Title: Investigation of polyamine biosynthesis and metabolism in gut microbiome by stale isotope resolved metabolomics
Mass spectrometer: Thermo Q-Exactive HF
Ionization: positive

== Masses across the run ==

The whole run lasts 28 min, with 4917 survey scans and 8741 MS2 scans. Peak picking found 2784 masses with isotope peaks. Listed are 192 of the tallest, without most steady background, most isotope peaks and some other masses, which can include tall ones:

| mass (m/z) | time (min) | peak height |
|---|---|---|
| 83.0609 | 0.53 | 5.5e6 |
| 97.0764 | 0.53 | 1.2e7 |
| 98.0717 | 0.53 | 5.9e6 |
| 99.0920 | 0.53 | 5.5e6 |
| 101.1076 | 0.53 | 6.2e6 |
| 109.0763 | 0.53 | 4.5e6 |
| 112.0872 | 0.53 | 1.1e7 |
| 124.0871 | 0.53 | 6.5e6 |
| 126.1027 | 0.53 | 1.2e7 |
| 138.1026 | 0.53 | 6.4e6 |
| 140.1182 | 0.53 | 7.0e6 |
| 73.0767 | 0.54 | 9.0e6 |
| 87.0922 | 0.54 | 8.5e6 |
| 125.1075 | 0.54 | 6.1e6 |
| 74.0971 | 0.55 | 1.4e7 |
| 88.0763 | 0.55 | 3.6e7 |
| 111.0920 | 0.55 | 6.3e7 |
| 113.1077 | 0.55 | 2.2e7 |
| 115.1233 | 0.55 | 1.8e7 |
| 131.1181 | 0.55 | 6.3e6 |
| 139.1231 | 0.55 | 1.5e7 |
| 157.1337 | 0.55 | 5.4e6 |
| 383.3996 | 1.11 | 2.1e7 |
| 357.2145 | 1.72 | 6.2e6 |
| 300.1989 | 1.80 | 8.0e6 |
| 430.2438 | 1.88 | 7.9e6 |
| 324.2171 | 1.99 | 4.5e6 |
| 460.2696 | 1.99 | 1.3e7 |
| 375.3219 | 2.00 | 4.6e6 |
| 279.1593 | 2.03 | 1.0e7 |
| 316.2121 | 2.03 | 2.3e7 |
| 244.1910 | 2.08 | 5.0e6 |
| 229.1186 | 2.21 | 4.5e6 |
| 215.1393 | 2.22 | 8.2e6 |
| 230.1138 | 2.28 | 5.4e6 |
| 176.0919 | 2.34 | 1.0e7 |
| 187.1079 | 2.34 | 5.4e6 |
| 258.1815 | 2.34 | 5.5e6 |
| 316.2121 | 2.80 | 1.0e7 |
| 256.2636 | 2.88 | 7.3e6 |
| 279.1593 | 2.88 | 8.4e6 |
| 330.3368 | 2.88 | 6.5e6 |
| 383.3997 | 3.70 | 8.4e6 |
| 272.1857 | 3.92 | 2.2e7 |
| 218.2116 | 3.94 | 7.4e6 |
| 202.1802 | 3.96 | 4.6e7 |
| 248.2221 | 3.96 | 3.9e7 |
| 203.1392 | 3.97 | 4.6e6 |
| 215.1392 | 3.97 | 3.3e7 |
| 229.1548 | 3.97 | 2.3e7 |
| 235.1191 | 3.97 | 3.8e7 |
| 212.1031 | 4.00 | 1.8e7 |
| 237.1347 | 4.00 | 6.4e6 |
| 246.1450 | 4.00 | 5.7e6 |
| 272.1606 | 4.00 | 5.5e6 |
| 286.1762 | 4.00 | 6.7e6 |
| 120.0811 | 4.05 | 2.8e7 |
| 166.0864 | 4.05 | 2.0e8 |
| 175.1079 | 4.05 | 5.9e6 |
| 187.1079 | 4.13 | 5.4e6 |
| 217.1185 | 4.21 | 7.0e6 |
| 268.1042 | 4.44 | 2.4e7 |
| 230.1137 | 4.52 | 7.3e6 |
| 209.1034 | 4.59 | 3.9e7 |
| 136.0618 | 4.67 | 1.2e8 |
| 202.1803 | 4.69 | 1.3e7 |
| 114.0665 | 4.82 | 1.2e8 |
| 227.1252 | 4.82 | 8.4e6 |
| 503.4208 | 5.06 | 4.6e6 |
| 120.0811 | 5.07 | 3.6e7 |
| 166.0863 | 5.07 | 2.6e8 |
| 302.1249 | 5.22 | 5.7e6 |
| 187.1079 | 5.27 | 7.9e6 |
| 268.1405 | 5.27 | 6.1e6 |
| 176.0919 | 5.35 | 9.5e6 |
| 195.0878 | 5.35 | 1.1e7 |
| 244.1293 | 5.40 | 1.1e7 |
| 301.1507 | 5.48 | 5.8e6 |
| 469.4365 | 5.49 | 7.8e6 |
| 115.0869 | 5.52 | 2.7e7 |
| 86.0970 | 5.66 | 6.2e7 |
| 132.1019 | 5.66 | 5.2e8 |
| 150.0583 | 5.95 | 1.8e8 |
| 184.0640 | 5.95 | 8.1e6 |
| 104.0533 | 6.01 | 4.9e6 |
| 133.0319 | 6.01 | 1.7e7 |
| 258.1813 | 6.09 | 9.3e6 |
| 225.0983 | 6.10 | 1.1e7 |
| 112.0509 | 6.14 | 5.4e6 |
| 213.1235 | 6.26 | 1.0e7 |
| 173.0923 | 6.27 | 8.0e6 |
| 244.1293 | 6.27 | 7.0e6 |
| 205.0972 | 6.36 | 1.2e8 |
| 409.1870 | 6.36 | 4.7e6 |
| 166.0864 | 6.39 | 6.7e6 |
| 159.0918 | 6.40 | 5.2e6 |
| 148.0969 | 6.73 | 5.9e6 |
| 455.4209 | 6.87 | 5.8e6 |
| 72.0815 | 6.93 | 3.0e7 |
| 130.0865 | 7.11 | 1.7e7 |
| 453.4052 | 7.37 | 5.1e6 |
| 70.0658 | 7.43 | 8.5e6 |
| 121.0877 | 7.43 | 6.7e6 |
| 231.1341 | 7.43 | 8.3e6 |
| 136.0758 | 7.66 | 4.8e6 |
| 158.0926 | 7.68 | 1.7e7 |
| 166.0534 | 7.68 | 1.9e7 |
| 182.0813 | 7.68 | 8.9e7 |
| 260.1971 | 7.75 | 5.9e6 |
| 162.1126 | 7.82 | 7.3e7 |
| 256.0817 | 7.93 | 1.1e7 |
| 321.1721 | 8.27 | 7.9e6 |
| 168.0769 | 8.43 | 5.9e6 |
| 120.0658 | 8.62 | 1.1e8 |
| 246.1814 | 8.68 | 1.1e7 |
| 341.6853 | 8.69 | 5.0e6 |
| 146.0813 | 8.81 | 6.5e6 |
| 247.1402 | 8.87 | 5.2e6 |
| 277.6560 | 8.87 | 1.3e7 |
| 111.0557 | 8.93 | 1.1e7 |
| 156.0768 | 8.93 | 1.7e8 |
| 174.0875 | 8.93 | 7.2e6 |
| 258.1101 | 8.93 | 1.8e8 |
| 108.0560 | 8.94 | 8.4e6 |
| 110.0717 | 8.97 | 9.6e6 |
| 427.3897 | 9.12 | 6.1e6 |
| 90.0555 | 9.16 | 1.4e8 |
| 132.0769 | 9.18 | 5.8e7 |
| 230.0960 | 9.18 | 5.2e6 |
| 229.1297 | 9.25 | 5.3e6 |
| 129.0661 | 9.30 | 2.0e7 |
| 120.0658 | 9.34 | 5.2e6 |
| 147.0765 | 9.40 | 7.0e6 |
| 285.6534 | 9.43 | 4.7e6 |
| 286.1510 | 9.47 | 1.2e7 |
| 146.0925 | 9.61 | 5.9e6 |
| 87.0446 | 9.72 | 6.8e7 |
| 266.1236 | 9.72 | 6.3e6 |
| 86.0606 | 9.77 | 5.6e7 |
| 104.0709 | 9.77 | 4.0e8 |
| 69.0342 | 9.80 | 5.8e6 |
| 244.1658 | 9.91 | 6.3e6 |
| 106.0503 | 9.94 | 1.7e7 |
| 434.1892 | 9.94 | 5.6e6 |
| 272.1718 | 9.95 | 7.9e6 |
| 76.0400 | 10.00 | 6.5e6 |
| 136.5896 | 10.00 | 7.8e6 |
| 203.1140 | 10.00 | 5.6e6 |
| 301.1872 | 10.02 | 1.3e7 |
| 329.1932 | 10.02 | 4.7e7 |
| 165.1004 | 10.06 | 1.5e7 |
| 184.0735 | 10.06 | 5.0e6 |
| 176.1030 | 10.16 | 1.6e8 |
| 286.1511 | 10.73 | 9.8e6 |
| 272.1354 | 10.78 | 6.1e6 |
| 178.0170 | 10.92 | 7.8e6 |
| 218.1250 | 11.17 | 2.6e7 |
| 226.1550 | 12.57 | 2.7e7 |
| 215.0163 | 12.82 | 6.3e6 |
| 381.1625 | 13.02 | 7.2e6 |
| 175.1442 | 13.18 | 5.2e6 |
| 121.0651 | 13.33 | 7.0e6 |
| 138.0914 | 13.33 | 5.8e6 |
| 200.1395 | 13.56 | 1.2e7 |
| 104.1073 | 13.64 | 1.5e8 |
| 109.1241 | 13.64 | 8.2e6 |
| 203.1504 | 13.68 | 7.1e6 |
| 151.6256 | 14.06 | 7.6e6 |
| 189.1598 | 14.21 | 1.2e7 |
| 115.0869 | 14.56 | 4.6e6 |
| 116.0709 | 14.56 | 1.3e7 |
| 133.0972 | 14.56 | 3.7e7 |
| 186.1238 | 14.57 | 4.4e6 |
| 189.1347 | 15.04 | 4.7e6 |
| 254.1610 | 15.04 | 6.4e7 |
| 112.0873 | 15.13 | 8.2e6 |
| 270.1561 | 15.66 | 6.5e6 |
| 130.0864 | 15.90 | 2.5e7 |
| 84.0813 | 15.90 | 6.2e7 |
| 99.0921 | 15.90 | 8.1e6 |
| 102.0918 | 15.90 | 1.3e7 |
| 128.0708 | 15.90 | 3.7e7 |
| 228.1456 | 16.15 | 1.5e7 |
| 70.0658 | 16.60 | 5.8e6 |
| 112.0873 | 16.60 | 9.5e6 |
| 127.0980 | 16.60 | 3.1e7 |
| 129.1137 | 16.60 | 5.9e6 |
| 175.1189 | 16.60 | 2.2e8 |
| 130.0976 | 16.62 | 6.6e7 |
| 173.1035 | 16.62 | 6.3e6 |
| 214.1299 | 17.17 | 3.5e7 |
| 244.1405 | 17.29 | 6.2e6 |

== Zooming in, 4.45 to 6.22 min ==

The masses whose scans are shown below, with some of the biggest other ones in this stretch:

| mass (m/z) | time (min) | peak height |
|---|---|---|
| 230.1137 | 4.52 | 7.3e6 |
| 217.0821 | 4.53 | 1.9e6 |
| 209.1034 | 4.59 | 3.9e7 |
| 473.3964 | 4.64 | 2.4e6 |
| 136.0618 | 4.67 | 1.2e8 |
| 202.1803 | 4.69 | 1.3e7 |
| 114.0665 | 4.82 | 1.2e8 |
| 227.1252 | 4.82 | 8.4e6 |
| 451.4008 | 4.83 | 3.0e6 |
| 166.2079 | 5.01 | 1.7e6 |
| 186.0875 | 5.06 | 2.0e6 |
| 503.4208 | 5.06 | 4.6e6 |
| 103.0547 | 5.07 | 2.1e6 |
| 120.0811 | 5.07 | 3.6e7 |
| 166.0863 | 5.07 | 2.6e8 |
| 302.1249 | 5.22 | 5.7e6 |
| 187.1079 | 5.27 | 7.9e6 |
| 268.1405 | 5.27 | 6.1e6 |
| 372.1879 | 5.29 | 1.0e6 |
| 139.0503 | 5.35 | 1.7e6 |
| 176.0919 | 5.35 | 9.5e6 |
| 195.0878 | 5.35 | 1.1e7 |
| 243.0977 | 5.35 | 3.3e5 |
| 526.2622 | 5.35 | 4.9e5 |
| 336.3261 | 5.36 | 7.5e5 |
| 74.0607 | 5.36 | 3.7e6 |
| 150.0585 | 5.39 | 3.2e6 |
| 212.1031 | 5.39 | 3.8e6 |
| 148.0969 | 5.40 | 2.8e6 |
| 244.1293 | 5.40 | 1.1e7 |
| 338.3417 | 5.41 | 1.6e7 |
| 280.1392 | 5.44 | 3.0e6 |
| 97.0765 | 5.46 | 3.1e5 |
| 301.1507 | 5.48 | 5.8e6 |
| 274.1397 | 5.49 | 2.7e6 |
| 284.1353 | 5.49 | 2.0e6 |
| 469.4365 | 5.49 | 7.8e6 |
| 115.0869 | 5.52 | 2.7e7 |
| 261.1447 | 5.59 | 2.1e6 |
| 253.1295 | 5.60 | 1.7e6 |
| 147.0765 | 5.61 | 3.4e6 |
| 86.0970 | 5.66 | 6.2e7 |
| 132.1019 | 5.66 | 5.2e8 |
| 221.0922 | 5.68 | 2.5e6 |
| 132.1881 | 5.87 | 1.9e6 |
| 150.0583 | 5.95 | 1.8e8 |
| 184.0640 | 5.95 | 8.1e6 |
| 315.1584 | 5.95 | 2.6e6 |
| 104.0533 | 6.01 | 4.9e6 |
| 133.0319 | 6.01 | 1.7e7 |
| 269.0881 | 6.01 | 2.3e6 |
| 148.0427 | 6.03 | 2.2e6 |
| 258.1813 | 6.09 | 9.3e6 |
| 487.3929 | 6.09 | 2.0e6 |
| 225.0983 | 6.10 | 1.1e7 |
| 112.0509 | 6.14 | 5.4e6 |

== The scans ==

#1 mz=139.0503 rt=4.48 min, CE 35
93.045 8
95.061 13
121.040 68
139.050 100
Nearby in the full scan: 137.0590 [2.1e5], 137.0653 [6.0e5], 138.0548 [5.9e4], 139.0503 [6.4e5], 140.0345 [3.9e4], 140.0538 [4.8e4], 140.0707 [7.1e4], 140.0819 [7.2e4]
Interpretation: Likely Urocanic acid, O=C(O)C=Cc1cnc[nH]1 or a close isomer (C6H6N2O2, [M+H]+). Confidence 0.75. Class: Azoles.
Peaks: 139.050 precursor; 121.040 C6H5N2O+; 95.061 C5H7N2+; 93.045 C5H5N2+
Chance of each structure for C6H6N2O2 [M+H]+: 40% Urocanic acid, O=C(O)C=Cc1cnc[nH]1; 60% other

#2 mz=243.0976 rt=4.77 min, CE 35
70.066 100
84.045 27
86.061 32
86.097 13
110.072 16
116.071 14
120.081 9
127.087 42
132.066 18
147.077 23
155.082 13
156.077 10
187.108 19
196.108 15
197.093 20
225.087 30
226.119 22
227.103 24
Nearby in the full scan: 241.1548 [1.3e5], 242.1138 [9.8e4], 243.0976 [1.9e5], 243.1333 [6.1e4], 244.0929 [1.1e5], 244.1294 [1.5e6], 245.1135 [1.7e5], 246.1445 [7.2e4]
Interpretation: The ion is C10H15N2O5+. Confidence 0.96. Class: Carboxylic acids and derivatives.
Peaks: 225.087 C10H13N2O4+; 197.093 C9H13N2O3+; 187.108 C8H15N2O3+; 155.082 C7H11N2O2+; 147.077 C5H11N2O3+; 132.066 C5H10NO3+; 127.087 C6H11N2O+; 120.081 C8H10N+; 116.071 C5H10NO2+; 86.097 C5H12N+; 86.061 C4H8NO+; 84.045 C4H6NO+; 70.066 C4H8N+

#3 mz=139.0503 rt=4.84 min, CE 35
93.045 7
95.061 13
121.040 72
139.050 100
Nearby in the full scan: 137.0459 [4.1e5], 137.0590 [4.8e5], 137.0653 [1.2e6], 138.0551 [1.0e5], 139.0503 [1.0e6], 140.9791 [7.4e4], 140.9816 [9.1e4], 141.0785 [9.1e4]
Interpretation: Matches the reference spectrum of Urocanic acid. Formula C6H6N2O2, ion [M+H]+, structure O=C(O)C=Cc1c[nH]cn1. Class: Organoheterocyclic compounds / Azoles.
Peaks: 139.050 precursor; 121.040 C6H5N2O+; 95.061 C5H7N2+; 93.045 C5H5N2+

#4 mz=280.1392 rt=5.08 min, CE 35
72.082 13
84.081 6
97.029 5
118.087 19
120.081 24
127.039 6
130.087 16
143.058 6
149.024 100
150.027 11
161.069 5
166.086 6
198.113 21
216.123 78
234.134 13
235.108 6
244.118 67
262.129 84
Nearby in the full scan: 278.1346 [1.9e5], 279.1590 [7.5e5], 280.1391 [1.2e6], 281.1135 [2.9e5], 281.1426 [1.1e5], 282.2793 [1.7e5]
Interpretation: C11H22NO7+; most likely C11H21NO7 as [M+H]+. No structure assigned. Confidence 1.00. Class: Carboxylic acids and derivatives.
Peaks: 262.129 C11H20NO6+; 244.118 C11H18NO5+; 234.134 C10H20NO5+; 216.123 C10H18NO4+; 198.113 C10H16NO3+; 166.086 C9H12NO2+; 149.024 C8H5O3+; 130.087 C6H12NO2+; 127.039 C6H7O3+; 120.081 C8H10N+; 118.087 C5H12NO2+; 97.029 C5H5O2+; 84.081 C5H10N+; 72.082 C4H10N+

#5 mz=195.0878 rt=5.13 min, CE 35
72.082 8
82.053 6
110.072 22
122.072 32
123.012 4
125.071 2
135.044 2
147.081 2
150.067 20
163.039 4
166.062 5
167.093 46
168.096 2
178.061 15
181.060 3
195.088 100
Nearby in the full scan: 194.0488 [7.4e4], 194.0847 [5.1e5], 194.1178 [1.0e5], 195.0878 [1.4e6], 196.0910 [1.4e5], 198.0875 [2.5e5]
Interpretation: The ion is C8H11N4O2+. Confidence 1.00. Class: Carboxylic acids and derivatives.
Peaks: 195.088 precursor; 178.061 C8H8N3O2+; 167.093 C7H11N4O+; 166.062 C7H8N3O2+; 150.067 C7H8N3O+; 125.071 C6H9N2O+; 122.072 C6H8N3+; 110.072 C5H8N3+

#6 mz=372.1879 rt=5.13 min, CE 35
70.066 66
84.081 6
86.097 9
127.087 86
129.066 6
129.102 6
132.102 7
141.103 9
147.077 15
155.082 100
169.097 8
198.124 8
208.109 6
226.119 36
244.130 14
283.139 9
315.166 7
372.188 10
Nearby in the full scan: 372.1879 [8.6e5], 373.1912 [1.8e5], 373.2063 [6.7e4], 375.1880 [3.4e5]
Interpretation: C15H26N5O6+; most likely C15H25N5O6 as [M+H]+. No structure assigned. Confidence 0.99. Class: Polypeptides.
Peaks: 372.188 precursor; 244.130 C10H18N3O4+; 226.119 C10H16N3O3+; 208.109 C10H14N3O2+; 198.124 C9H16N3O2+; 169.097 C8H13N2O2+; 155.082 C7H11N2O2+; 147.077 C5H11N2O3+; 141.103 C7H13N2O+; 132.102 C6H14NO2+; 129.102 C6H13N2O+; 129.066 C5H9N2O2+; 127.087 C6H11N2O+; 86.097 C5H12N+; 84.081 C5H10N+; 70.066 C4H8N+
Chance of each structure for C15H25N5O6 [M+H]+: 47% CC(NC(=O)CNC(=O)C(C)NC(=O)C1CCCN1C(=O)CN)C(=O)O; 53% other

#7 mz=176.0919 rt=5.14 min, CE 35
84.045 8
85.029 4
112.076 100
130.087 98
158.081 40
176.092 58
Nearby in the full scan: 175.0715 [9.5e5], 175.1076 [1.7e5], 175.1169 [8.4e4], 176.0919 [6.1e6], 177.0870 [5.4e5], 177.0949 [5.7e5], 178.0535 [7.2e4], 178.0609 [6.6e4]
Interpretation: C7H13NO4, [M+H]+, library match (level 2). SMILES C(=O)(O)CCC(NCC)C(=O)O.
Peaks: 176.092 precursor; 158.081 C7H12NO3+; 130.087 C6H12NO2+; 112.076 C6H10NO+; 85.029 C4H5O2+; 84.045 C4H6NO+

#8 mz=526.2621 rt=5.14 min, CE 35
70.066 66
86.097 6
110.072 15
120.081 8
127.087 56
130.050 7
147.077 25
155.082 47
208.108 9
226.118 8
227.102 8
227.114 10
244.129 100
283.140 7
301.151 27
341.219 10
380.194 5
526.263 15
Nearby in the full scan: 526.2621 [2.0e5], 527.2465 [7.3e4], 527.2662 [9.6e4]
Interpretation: C22H36N7O8+; most likely C22H35N7O8 as [M+H]+. No structure assigned. Confidence 0.99. Class: Polypeptides.
Peaks: 526.263 precursor; 380.194 C17H26N5O5+; 301.151 C10H19N7O4+•; 283.140 C11H23O8+; 244.129 C10H18N3O4+; 208.108 C10H14N3O2+; 155.082 C7H11N2O2+; 147.077 C5H11N2O3+; 130.050 C5H8NO3+; 127.087 C6H11N2O+; 120.081 C8H10N+; 110.072 C5H8N3+; 86.097 C5H12N+; 70.066 C4H8N+

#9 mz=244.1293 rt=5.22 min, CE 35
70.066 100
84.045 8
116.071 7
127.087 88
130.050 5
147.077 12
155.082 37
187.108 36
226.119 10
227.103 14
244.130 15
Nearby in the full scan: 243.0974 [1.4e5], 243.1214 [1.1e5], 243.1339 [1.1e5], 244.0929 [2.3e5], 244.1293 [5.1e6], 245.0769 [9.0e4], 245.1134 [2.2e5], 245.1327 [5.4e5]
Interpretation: The ion is C10H18N3O4+. Confidence 1.00. Class: Polypeptides.
Peaks: 244.130 precursor; 227.103 C10H15N2O4+; 226.119 C10H16N3O3+; 187.108 C8H15N2O3+; 155.082 C7H11N2O2+; 147.077 C5H11N2O3+; 130.050 C5H8NO3+; 127.087 C6H11N2O+; 116.071 C5H10NO2+; 84.045 C4H6NO+; 70.066 C4H8N+

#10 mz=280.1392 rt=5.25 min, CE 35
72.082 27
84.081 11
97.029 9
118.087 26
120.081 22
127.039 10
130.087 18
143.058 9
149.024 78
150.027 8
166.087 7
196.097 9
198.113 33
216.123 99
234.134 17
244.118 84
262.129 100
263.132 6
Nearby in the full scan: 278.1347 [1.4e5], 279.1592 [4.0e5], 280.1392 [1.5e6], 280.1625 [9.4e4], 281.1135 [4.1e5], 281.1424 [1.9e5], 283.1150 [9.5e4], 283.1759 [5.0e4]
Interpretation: C11H22NO7+; most likely C11H21NO7 as [M+H]+. No structure assigned. Confidence 1.00. Class: Carboxylic acids and derivatives.
Peaks: 262.129 C11H20NO6+; 244.118 C11H18NO5+; 234.134 C10H20NO5+; 216.123 C10H18NO4+; 198.113 C10H16NO3+; 196.097 C10H14NO3+; 166.087 C9H12NO2+; 149.024 C8H5O3+; 130.087 C6H12NO2+; 127.039 C6H7O3+; 120.081 C8H10N+; 118.087 C5H12NO2+; 97.029 C5H5O2+; 84.081 C5H10N+; 72.082 C4H10N+

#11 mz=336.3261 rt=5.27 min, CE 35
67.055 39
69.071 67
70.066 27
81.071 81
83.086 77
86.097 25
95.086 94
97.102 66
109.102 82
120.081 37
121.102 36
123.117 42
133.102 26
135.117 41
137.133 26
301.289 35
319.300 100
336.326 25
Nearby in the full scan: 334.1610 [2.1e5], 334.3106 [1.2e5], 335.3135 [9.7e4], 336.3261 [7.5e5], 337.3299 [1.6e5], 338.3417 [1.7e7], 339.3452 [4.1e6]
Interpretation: Ion formula probably C22H42NO+. Confidence 0.88.
Peaks: 336.326 precursor; 319.300 C22H39O+; 301.289 C22H37+; 137.133 C10H17+; 135.117 C10H15+; 133.102 C10H13+; 123.117 C9H15+; 121.102 C9H13+; 120.081 C8H10N+; 109.102 C8H13+; 97.102 C7H13+; 95.086 C7H11+; 86.097 C5H12N+; 83.086 C6H11+; 81.071 C6H9+; 70.066 C4H8N+; 69.071 C5H9+; 67.055 C5H7+
Chance of each structure for C22H38O [M+NH4]+: 6% docosa-13,16,19-trienal, CCC=CCC=CCC=CCCCCCCCCCCCC=O; 94% other

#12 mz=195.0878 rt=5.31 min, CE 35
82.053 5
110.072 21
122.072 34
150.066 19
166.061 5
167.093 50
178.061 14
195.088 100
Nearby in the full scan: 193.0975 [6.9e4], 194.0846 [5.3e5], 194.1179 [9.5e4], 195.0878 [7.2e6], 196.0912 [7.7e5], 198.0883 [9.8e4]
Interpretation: The ion is C8H11N4O2+. Confidence 1.00. Class: Carboxylic acids and derivatives. Possibly formed in the source.
Peaks: 195.088 precursor; 178.061 C8H8N3O2+; 167.093 C7H11N4O+; 166.061 C7H8N3O2+; 150.066 C7H8N3O+; 122.072 C6H8N3+; 110.072 C5H8N3+

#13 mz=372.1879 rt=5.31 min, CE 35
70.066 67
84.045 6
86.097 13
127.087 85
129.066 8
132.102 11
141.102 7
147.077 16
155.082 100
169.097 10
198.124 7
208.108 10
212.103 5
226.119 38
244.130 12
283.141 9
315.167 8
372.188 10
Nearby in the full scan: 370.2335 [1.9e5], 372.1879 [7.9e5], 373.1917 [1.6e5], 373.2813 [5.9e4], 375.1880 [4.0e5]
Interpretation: C15H26N5O6+; most likely C15H25N5O6 as [M+H]+. No structure assigned. Confidence 0.99. Class: Polypeptides.
Peaks: 372.188 precursor; 315.167 C13H23N4O5+; 283.141 C12H19N4O4+; 244.130 C10H18N3O4+; 226.119 C10H16N3O3+; 212.103 C9H14N3O3+; 208.108 C10H14N3O2+; 198.124 C9H16N3O2+; 169.097 C8H13N2O2+; 155.082 C7H11N2O2+; 147.077 C5H11N2O3+; 141.102 C7H13N2O+; 132.102 C6H14NO2+; 129.066 C5H9N2O2+; 127.087 C6H11N2O+; 86.097 C5H12N+; 84.045 C4H6NO+; 70.066 C4H8N+
Chance of each structure for C15H25N5O6 [M+H]+: 47% CC(NC(=O)CNC(=O)C(C)NC(=O)C1CCCN1C(=O)CN)C(=O)O; 53% other

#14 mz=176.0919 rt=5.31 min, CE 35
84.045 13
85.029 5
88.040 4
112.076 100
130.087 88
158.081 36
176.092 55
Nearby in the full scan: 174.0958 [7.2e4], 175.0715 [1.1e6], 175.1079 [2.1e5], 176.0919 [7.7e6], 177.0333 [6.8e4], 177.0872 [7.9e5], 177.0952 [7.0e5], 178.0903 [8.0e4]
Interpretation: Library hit: CCNC(CCC(=O)O)C(=O)O; C7H13NO4; [M+H]+.
Peaks: 176.092 precursor; 158.081 C7H12NO3+; 130.087 C6H12NO2+; 112.076 C6H10NO+; 85.029 C4H5O2+; 84.045 C4H6NO+

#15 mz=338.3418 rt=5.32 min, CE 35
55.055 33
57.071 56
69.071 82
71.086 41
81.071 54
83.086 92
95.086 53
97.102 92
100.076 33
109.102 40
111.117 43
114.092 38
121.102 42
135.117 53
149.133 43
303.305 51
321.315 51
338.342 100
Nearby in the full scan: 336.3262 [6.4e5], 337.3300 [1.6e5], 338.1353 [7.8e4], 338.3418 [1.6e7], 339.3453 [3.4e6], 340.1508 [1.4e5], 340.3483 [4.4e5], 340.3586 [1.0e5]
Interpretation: The ion is C22H44NO+. Confidence 1.00. Class: Fatty Acyls.
Peaks: 338.342 precursor; 321.315 C22H41O+; 303.305 C22H39+; 149.133 C11H17+; 135.117 C10H15+; 121.102 C9H13+; 114.092 C6H12NO+; 111.117 C8H15+; 109.102 C8H13+; 100.076 C5H10NO+; 97.102 C7H13+; 95.086 C7H11+; 83.086 C6H11+; 81.071 C6H9+; 71.086 C5H11+; 69.071 C5H9+; 57.071 C4H9+; 55.055 C4H7+

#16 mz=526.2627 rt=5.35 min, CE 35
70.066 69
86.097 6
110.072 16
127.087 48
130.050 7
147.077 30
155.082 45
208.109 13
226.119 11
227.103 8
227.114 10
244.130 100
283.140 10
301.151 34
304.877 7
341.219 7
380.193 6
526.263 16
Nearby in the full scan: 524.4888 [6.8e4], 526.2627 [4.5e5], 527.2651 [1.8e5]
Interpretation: C22H36N7O8+; most likely C22H35N7O8 as [M+H]+. No structure assigned. Confidence 0.99. Class: Polypeptides.
Peaks: 526.263 precursor; 301.151 C12H21N4O5+; 244.130 C10H18N3O4+; 227.114 C9H15N4O3+; 227.103 C10H15N2O4+; 226.119 C10H16N3O3+; 208.109 C10H14N3O2+; 155.082 C7H11N2O2+; 147.077 C5H11N2O3+; 130.050 C5H8NO3+; 127.087 C6H11N2O+; 110.072 C5H8N3+; 86.097 C5H12N+; 70.066 C4H8N+

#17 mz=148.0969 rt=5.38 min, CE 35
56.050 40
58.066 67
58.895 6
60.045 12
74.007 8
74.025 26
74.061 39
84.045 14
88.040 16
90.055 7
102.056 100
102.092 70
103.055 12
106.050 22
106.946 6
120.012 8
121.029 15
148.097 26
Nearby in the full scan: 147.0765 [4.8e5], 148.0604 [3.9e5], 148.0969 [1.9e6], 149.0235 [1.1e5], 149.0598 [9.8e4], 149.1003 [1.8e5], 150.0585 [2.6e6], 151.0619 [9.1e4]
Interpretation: The ion is C6H14NO3+. Confidence 1.00. Class: Carboxylic acids and derivatives.
Peaks: 148.097 precursor; 106.050 C3H8NO3+; 102.092 C5H12NO+; 102.056 C4H8NO2+; 90.055 C3H8NO2+; 88.040 C3H6NO2+; 84.045 C4H6NO+; 74.061 C3H8NO+; 74.025 C2H4NO2+; 60.045 C2H6NO+; 58.066 C3H8N+; 56.050 C3H6N+

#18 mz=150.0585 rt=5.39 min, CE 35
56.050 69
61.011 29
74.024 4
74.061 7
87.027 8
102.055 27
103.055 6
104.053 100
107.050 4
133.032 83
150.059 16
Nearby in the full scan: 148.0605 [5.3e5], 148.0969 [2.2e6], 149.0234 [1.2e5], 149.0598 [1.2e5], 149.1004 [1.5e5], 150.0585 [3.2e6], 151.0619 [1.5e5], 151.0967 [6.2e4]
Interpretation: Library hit: Methionine; C5H11NO2S; [M+H]+; CSCCC(N)C(=O)O. Compound class: Organic acids and derivatives / Carboxylic acids and derivatives.
Peaks: 150.059 precursor; 133.032 C5H9O2S+; 104.053 C4H10NS+; 102.055 C4H8NO2+; 87.027 C4H7S+; 74.061 C3H8NO+; 74.024 C2H4NO2+; 61.011 C2H5S+; 56.050 C3H6N+

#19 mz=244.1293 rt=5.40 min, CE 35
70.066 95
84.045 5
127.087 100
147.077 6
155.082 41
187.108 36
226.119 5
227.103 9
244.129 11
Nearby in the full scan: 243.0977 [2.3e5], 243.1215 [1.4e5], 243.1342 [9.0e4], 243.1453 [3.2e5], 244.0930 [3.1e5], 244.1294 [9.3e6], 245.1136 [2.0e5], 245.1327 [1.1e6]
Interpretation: The ion is C10H18N3O4+. Confidence 1.00. Class: Polypeptides.
Peaks: 244.129 precursor; 227.103 C10H15N2O4+; 226.119 C10H16N3O3+; 187.108 C8H15N2O3+; 155.082 C7H11N2O2+; 147.077 C5H11N2O3+; 127.087 C6H11N2O+; 84.045 C4H6NO+; 70.066 C4H8N+

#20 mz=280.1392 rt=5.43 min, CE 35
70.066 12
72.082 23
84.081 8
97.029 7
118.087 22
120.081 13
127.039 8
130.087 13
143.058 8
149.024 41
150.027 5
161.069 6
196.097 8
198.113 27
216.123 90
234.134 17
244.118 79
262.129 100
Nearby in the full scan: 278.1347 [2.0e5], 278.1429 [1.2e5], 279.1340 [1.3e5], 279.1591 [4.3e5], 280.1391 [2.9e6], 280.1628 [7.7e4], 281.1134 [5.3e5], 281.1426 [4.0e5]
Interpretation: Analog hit: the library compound | CC(C)(C)C(N)C(=O)OCC(=O)C(O)C(O)C(O)CO | [M+H]+ | delta -14.0157 | -CH2. Formula C11H21NO7, [M+H]+. The link is tentative.
Peaks: 262.129 C11H20NO6+; 244.118 C11H18NO5+; 234.134 C10H20NO5+; 216.123 C10H18NO4+; 198.113 C10H16NO3+; 196.097 C10H14NO3+; 130.087 C6H12NO2+; 118.087 C5H12NO2+; 97.029 C5H5O2+; 84.081 C5H10N+; 72.082 C4H10N+; 70.066 C4H8N+

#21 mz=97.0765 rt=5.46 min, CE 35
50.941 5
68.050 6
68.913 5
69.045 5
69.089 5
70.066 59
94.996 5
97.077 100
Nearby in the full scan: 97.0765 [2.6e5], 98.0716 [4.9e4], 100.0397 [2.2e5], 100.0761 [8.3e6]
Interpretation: Ion formula probably C5H9N2+. Confidence 0.74.
Peaks: 97.077 precursor; 70.066 C4H8N+; 69.045 C3H5N2+; 68.050 C4H6N+

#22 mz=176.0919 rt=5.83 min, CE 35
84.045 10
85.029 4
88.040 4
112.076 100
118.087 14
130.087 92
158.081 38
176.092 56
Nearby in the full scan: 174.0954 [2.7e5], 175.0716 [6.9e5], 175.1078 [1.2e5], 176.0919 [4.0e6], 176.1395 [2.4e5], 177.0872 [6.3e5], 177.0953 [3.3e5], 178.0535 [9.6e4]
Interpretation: [M+H]+ of C7H13NO4; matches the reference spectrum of N(CC)C(CCC(=O)O)C(=O)O.
Peaks: 176.092 precursor; 158.081 C7H12NO3+; 130.087 C6H12NO2+; 112.076 C6H10NO+; 85.029 C4H5O2+; 84.045 C4H6NO+

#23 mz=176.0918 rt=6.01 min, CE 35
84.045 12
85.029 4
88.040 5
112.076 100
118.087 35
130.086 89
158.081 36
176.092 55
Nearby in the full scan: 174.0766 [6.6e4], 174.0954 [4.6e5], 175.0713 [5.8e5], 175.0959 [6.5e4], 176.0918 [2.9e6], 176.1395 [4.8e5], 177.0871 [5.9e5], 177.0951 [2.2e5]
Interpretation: C7H14NO4+; most likely C7H13NO4 as [M+H]+. No structure assigned. Confidence 0.98. Class: Carboxylic acids and derivatives.
Peaks: 176.092 precursor; 158.081 C7H12NO3+; 130.086 C6H12NO2+; 118.087 C5H12NO2+; 112.076 C6H10NO+; 88.040 C3H6NO2+; 85.029 C4H5O2+; 84.045 C4H6NO+

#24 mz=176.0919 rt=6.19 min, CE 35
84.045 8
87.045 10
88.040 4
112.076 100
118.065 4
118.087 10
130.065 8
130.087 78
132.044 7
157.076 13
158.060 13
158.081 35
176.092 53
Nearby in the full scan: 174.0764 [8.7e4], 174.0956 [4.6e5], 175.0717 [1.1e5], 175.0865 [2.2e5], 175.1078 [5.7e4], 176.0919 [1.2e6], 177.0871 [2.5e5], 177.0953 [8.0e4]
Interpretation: Level 3: C7H13NO4 | [M+H]+ | CCNC(CCC(=O)O)C(=O)O or isomer.
Peaks: 176.092 precursor; 158.081 C7H12NO3+; 130.087 C6H12NO2+; 112.076 C6H10NO+; 84.045 C4H6NO+

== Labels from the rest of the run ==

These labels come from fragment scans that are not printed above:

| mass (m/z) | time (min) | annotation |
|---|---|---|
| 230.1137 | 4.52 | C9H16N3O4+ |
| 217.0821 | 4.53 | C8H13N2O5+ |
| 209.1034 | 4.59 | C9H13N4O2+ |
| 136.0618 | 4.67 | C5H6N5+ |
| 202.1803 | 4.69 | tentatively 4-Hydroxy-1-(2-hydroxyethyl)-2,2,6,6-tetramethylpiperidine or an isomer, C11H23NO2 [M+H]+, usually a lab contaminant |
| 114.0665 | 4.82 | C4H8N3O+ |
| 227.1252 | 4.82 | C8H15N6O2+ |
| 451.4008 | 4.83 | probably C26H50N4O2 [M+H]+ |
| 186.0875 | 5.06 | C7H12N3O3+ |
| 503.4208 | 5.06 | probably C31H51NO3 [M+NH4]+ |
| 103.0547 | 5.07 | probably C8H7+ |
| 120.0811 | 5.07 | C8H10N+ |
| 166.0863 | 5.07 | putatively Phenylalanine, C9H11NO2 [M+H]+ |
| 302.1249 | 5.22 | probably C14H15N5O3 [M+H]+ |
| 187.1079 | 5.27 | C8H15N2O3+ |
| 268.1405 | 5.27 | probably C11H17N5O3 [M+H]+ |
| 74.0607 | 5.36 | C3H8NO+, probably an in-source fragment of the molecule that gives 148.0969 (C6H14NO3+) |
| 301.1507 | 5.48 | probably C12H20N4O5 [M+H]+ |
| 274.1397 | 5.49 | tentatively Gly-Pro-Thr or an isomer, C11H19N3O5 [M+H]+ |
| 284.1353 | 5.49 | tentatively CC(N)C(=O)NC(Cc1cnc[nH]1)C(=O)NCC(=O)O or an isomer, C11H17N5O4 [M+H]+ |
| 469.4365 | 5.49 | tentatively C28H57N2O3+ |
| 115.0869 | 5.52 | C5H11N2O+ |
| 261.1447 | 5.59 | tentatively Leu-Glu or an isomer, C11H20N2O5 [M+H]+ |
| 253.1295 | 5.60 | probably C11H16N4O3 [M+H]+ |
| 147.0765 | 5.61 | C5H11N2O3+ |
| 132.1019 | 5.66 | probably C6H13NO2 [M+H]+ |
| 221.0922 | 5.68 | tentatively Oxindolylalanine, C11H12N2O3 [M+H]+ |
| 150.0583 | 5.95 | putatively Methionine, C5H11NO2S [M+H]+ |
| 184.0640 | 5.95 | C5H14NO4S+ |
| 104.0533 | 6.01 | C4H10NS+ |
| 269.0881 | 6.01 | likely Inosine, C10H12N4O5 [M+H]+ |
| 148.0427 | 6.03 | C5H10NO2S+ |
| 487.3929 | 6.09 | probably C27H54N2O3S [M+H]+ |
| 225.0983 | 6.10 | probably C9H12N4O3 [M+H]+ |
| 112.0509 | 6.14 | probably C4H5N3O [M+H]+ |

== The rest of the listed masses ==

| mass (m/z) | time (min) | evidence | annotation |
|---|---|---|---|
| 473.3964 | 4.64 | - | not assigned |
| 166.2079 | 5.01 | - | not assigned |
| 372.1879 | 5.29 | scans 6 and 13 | probably C15H25N5O6 [M+H]+ |
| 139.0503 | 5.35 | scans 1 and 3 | likely Urocanic acid or an isomer, C6H6N2O2 [M+H]+ |
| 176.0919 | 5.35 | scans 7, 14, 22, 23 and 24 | putatively CCNC(CCC(=O)O)C(=O)O, C7H13NO4 [M+H]+ |
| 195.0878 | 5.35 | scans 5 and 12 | C8H11N4O2+ |
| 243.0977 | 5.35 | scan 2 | C10H15N2O5+ |
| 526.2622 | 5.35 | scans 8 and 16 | probably C22H35N7O8 [M+H]+ |
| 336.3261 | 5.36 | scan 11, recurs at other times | tentatively C22H42NO+ (perhaps background, or a peak's tail) |
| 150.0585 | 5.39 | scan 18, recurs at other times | putatively Methionine, C5H11NO2S [M+H]+ (perhaps background, or a peak's tail) |
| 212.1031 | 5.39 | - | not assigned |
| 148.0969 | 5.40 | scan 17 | C6H14NO3+ |
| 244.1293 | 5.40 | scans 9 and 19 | C10H18N3O4+ |
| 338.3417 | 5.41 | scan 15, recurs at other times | C22H44NO+ (perhaps background, or a peak's tail) |
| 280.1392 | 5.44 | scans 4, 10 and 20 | probably C11H21NO7 [M+H]+ |
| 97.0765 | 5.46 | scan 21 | tentatively C5H9N2+ |
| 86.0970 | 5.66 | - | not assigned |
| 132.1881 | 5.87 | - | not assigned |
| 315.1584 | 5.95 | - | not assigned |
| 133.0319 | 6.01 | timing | probably [M+H-NH3]+ of the molecule that gives 150.0583 (putatively Methionine) |
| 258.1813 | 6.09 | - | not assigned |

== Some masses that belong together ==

- At 5.95 min, 2 masses probably come from one molecule, putatively Methionine (C5H11NO2S): 150.0583 [M+H]+ and 133.0319 [M+H-NH3]+.